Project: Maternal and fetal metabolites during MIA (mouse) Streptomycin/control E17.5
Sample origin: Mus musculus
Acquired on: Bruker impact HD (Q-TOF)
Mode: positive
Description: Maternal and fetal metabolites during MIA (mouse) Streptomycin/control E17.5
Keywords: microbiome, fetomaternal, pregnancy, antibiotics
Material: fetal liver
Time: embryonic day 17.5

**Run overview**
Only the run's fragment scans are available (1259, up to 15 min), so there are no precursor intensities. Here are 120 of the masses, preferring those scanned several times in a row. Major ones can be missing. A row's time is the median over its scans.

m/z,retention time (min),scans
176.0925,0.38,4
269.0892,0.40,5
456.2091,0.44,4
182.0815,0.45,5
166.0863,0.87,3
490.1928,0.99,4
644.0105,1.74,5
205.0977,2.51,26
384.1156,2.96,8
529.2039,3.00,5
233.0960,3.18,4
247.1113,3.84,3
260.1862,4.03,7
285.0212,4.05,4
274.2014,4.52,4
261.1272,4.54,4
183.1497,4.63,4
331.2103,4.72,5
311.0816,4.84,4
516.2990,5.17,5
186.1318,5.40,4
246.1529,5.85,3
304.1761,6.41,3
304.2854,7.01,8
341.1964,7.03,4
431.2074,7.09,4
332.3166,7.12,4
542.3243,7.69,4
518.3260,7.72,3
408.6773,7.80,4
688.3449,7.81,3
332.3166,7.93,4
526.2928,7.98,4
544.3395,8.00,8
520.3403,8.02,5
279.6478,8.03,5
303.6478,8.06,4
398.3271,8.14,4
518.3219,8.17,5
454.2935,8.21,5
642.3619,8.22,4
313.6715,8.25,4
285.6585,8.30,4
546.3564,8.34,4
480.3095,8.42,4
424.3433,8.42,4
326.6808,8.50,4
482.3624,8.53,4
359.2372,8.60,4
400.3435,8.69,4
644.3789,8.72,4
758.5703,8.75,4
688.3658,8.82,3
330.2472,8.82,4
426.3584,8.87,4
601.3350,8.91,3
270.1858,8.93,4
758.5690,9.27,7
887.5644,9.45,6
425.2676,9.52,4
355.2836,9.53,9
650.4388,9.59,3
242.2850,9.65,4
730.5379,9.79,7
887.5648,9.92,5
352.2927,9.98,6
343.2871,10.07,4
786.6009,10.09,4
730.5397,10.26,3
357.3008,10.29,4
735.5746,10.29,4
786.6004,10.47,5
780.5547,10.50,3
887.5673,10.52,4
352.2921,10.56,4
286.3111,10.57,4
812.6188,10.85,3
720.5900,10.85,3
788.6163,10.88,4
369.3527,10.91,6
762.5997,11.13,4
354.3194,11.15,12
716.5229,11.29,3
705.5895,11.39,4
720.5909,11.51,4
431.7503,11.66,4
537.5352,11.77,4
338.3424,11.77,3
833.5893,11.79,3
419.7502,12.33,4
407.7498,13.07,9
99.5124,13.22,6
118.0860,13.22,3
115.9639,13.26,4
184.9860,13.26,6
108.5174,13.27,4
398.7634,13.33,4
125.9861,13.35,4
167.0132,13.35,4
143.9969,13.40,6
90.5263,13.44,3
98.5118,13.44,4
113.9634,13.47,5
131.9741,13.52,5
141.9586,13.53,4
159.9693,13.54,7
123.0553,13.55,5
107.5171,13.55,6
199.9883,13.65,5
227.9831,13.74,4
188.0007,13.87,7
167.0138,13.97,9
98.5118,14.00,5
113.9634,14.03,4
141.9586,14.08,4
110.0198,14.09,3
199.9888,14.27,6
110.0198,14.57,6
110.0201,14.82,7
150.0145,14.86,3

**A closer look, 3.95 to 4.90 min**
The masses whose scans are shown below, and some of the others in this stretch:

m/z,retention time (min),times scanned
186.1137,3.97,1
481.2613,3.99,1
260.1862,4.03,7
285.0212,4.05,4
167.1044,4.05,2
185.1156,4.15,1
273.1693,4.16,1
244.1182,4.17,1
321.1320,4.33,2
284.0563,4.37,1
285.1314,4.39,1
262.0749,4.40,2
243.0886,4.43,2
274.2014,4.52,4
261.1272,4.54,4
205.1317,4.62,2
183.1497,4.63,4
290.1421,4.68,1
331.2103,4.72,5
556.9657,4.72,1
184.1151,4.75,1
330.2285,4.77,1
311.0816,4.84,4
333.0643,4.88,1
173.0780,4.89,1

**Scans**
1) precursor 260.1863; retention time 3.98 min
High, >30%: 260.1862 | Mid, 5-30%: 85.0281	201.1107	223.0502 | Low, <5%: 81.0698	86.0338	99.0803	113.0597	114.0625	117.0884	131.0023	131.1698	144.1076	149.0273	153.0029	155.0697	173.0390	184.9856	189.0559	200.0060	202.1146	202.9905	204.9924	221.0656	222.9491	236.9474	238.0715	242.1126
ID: Composition C13H26NO4+; not identified further.

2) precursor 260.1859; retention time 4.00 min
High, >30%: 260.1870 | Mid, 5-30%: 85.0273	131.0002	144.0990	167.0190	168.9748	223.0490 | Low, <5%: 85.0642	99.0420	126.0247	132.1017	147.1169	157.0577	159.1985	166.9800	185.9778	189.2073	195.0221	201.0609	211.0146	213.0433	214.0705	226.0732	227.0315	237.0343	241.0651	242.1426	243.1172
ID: Ion formula probably C13H26NO4+.

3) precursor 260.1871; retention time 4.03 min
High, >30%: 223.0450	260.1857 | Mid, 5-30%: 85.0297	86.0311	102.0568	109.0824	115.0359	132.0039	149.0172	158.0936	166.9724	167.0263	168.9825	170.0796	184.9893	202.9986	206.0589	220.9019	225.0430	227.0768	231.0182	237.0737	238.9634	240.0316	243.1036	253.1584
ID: Composition C13H26NO4+; not identified further. This scan alone may not settle the call.

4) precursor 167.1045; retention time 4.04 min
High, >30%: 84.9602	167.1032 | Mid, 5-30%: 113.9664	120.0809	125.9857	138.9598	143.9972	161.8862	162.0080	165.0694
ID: Ion formula probably C8H16NaO2+. This ion alone may not settle the call. Some main peaks are unassigned, so the spectrum may be mixed.

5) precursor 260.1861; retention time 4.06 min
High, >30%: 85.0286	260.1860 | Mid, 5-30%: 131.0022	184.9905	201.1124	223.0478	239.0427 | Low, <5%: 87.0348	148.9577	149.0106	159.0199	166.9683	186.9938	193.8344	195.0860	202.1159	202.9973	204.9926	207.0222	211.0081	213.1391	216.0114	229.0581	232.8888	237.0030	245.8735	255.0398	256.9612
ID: Ion formula probably C13H26NO4+. Class: Fatty Acyls.
Fragment ions:
85.0286 C4H5O2+
201.1124 C10H17O4+ (C3H9N lost)
260.1860 precursor

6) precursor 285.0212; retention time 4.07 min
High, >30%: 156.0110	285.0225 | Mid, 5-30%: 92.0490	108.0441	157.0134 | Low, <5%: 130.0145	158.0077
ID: [M+H]+ of C10H9ClN4O2S; best candidate, uncertain: Sulfaclozine, Nc1ccc(S(=O)(=O)Nc2cncc(Cl)n2)cc1. Class: Benzene and substituted derivatives. This scan alone may not settle the call.
Fragment ions:
92.0490 C6H6N+
108.0441 C6H6NO+
156.0110 C6H6NO2S+
285.0225 precursor
Structure candidates for C10H9ClN4O2S [M+H]+, most likely first:
Sulfaclozine, Nc1ccc(S(=O)(=O)Nc2cncc(Cl)n2)cc1, p=54%
Sulfachloropyridazine, Nc1ccc(S(=O)(=O)Nc2ccc(Cl)nn2)cc1, p=27%
not listed, p=19%

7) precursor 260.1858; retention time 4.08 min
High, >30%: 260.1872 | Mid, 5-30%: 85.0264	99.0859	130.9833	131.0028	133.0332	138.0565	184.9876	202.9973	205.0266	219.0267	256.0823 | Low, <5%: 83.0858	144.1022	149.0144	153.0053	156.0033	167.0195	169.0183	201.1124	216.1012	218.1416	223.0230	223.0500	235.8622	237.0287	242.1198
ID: Composition C13H26NO4+; not identified further. This scan alone may not settle the call.

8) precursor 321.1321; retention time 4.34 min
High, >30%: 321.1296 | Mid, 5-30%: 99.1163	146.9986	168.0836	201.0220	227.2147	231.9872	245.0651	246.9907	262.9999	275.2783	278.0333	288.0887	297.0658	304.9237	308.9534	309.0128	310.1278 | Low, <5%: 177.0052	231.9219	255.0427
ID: Composition C15H22NaO6+; not identified further. This ion alone may not settle the call.

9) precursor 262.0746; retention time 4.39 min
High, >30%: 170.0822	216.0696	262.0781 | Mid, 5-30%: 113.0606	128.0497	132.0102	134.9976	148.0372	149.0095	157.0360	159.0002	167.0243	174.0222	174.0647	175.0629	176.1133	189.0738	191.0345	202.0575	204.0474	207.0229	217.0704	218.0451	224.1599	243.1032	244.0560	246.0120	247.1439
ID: Neutral losses: CH2O2 to 216.0696. Fragments with one fitting formula: 128.0497 C9H6N+.

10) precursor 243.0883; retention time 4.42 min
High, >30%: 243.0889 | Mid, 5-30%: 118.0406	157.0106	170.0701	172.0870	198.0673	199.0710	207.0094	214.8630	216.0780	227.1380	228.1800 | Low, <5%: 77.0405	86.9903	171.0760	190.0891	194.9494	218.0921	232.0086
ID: [M+H]+ of C12H10N4O2; probably lumichrome, Cc1cc2nc3[nH]c(=O)[nH]c(=O)c3nc2cc1C or a near isomer.

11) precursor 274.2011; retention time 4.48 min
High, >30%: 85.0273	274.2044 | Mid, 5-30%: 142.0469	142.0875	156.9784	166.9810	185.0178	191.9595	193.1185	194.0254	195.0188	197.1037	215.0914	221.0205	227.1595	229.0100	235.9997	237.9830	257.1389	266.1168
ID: Ion formula probably C14H28NO4+. This scan alone may not settle the call.

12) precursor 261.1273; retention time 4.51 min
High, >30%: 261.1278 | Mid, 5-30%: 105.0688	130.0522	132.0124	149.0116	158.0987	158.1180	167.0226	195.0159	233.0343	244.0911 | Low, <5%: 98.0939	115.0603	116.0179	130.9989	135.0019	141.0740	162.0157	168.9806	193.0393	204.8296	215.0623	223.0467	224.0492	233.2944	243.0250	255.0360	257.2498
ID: Composition C11H21N2O3S+; not identified further. This scan alone may not settle the call.

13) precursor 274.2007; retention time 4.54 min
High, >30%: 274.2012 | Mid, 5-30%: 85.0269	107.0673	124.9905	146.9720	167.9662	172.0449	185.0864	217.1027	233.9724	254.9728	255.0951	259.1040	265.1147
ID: Ion formula probably C14H28NO4+. This scan alone may not settle the call.

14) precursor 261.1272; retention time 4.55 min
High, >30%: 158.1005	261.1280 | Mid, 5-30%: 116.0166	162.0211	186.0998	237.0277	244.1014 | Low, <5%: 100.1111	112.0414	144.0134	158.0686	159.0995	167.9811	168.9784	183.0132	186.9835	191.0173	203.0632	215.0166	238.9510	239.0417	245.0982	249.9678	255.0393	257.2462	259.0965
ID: Ion formula probably C11H21N2O3S+.
Fragment ions:
100.1111 C6H14N+
116.0166 C4H6NOS+
158.1005 C8H16NS+
162.0211 C5H8NO3S+ (C6H13N lost)
244.1014 C11H18NO3S+ (NH3 lost)
261.1280 precursor

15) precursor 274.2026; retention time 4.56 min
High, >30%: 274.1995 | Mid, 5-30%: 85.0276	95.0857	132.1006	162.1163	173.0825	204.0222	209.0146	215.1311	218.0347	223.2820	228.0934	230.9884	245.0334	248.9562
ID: Ion formula probably C14H28NO4+. This scan alone may not settle the call.

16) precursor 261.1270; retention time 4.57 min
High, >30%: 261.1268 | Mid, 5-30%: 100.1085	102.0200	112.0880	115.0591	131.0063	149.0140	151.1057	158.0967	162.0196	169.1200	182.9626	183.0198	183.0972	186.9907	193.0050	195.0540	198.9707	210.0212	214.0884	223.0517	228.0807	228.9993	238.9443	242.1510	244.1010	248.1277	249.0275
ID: Ion formula probably C11H21N2O3S+. This scan alone may not settle the call.

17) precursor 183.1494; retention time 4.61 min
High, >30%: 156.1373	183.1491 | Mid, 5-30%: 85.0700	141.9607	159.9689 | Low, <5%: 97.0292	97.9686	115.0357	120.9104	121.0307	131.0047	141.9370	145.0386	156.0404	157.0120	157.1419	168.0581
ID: Composition C10H19N2O+; not identified further. This scan alone may not settle the call.

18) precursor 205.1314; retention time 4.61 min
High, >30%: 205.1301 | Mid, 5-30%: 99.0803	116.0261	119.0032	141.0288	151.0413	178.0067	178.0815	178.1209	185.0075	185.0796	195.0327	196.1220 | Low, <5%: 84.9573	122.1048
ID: Composition C10H18N2NaO+; not identified further. This ion alone may not settle the call.

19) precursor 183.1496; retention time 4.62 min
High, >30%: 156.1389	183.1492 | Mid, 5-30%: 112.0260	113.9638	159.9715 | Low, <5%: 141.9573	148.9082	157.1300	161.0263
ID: Ion C10H19N2O+, likely [M+H]+ of C10H18N2O; structure open.
Fragment ions:
156.1389 C9H18NO+ (HCN lost)
183.1492 precursor

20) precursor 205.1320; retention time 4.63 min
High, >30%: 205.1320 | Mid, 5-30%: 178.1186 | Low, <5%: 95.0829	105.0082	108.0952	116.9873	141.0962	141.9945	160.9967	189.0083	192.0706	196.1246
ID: Comes out with scan 19, and the two masses fit one molecule, C10H18N2O, as [M+H]+ there and [M+Na]+ here. That would make the ion C10H18N2NaO+.

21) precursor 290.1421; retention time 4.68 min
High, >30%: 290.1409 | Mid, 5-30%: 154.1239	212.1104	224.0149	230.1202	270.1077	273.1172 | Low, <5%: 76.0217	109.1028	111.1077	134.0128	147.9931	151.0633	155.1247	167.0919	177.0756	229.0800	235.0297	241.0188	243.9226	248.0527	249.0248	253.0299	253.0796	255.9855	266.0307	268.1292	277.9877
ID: Tentative formulas, best first: C13H24NO4S+ 0.16. Neutral losses: NH3 to 273.1172, C2H4O2 to 230.1202. Fragments with one fitting formula: 154.1239 C9H16NO+.

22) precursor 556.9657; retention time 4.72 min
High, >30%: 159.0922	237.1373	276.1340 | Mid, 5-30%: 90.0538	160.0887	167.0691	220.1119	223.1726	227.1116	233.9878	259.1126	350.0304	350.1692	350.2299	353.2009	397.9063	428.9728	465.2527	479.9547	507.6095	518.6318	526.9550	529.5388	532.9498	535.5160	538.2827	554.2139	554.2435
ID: Neutral losses: CH2O to 526.9550. Fragments with one fitting formula: 90.0538 C3H8NO2+.

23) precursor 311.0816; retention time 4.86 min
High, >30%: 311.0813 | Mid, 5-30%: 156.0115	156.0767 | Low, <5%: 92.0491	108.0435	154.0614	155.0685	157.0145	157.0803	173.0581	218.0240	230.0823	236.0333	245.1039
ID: Sulfadimethoxine, C12H14N4O4S, [M+H]+, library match (level 2). SMILES COc1cc(NS(=O)(=O)c2ccc(N)cc2)nc(OC)n1 Ambiguous: Sulfadoxine (COc1ncnc(NS(=O)(=O)c2ccc(N)cc2)c1OC) fits too. Belongs to Benzenoids / Benzene and substituted derivatives.
Fragment ions:
92.0491 C6H6N+
154.0614 C6H8N3O2+
156.0115 C6H6NO2S+
156.0767 C6H10N3O2+
218.0240 C6H8N3O4S+ (C6H7N lost)
245.1039 C12H13N4O2+ (H2O2S lost)
311.0813 precursor

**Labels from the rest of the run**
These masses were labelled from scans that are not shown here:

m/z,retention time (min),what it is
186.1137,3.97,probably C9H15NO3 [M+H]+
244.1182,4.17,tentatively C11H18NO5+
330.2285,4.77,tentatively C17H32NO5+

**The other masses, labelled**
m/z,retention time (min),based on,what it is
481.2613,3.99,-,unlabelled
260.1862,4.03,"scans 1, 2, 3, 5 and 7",probably C13H26NO4+
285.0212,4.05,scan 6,"tentatively Sulfaclozine, C10H9ClN4O2S [M+H]+, often an added standard"
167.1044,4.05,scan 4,tentatively C8H16NaO2+ (the spectrum may be mixed)
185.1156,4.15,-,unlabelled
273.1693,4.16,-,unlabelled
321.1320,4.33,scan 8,probably C15H22NaO6+
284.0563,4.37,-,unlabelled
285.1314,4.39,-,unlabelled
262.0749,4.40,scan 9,unlabelled
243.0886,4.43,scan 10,"likely lumichrome or an isomer, C12H10N4O2 [M+H]+"
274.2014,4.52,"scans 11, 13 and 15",tentatively C14H28NO4+
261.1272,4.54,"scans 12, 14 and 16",probably C11H21N2O3S+
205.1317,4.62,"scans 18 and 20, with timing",probably [M+Na]+ of the molecule that gives 183.1497 (C10H18N2O)
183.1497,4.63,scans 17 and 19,probably C10H18N2O [M+H]+
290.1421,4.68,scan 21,unlabelled
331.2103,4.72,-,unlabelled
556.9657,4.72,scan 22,unlabelled
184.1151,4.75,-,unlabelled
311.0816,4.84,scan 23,"putatively Sulfadimethoxine or an isomer, C12H14N4O4S [M+H]+, often an added standard"
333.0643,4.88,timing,"probably [M+Na]+ of the molecule that gives 311.0816 (putatively Sulfadimethoxine or an isomer), often an added standard"
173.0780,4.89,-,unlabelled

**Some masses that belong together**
- At 4.63 min, 2 masses probably come from one molecule, C10H18N2O: 183.1497 [M+H]+ and 205.1317 [M+Na]+.
- At 4.84 min, 2 masses probably come from one molecule, putatively Sulfadimethoxine or an isomer (C12H14N4O4S), often an added standard: 311.0816 [M+H]+ and 333.0643 [M+Na]+.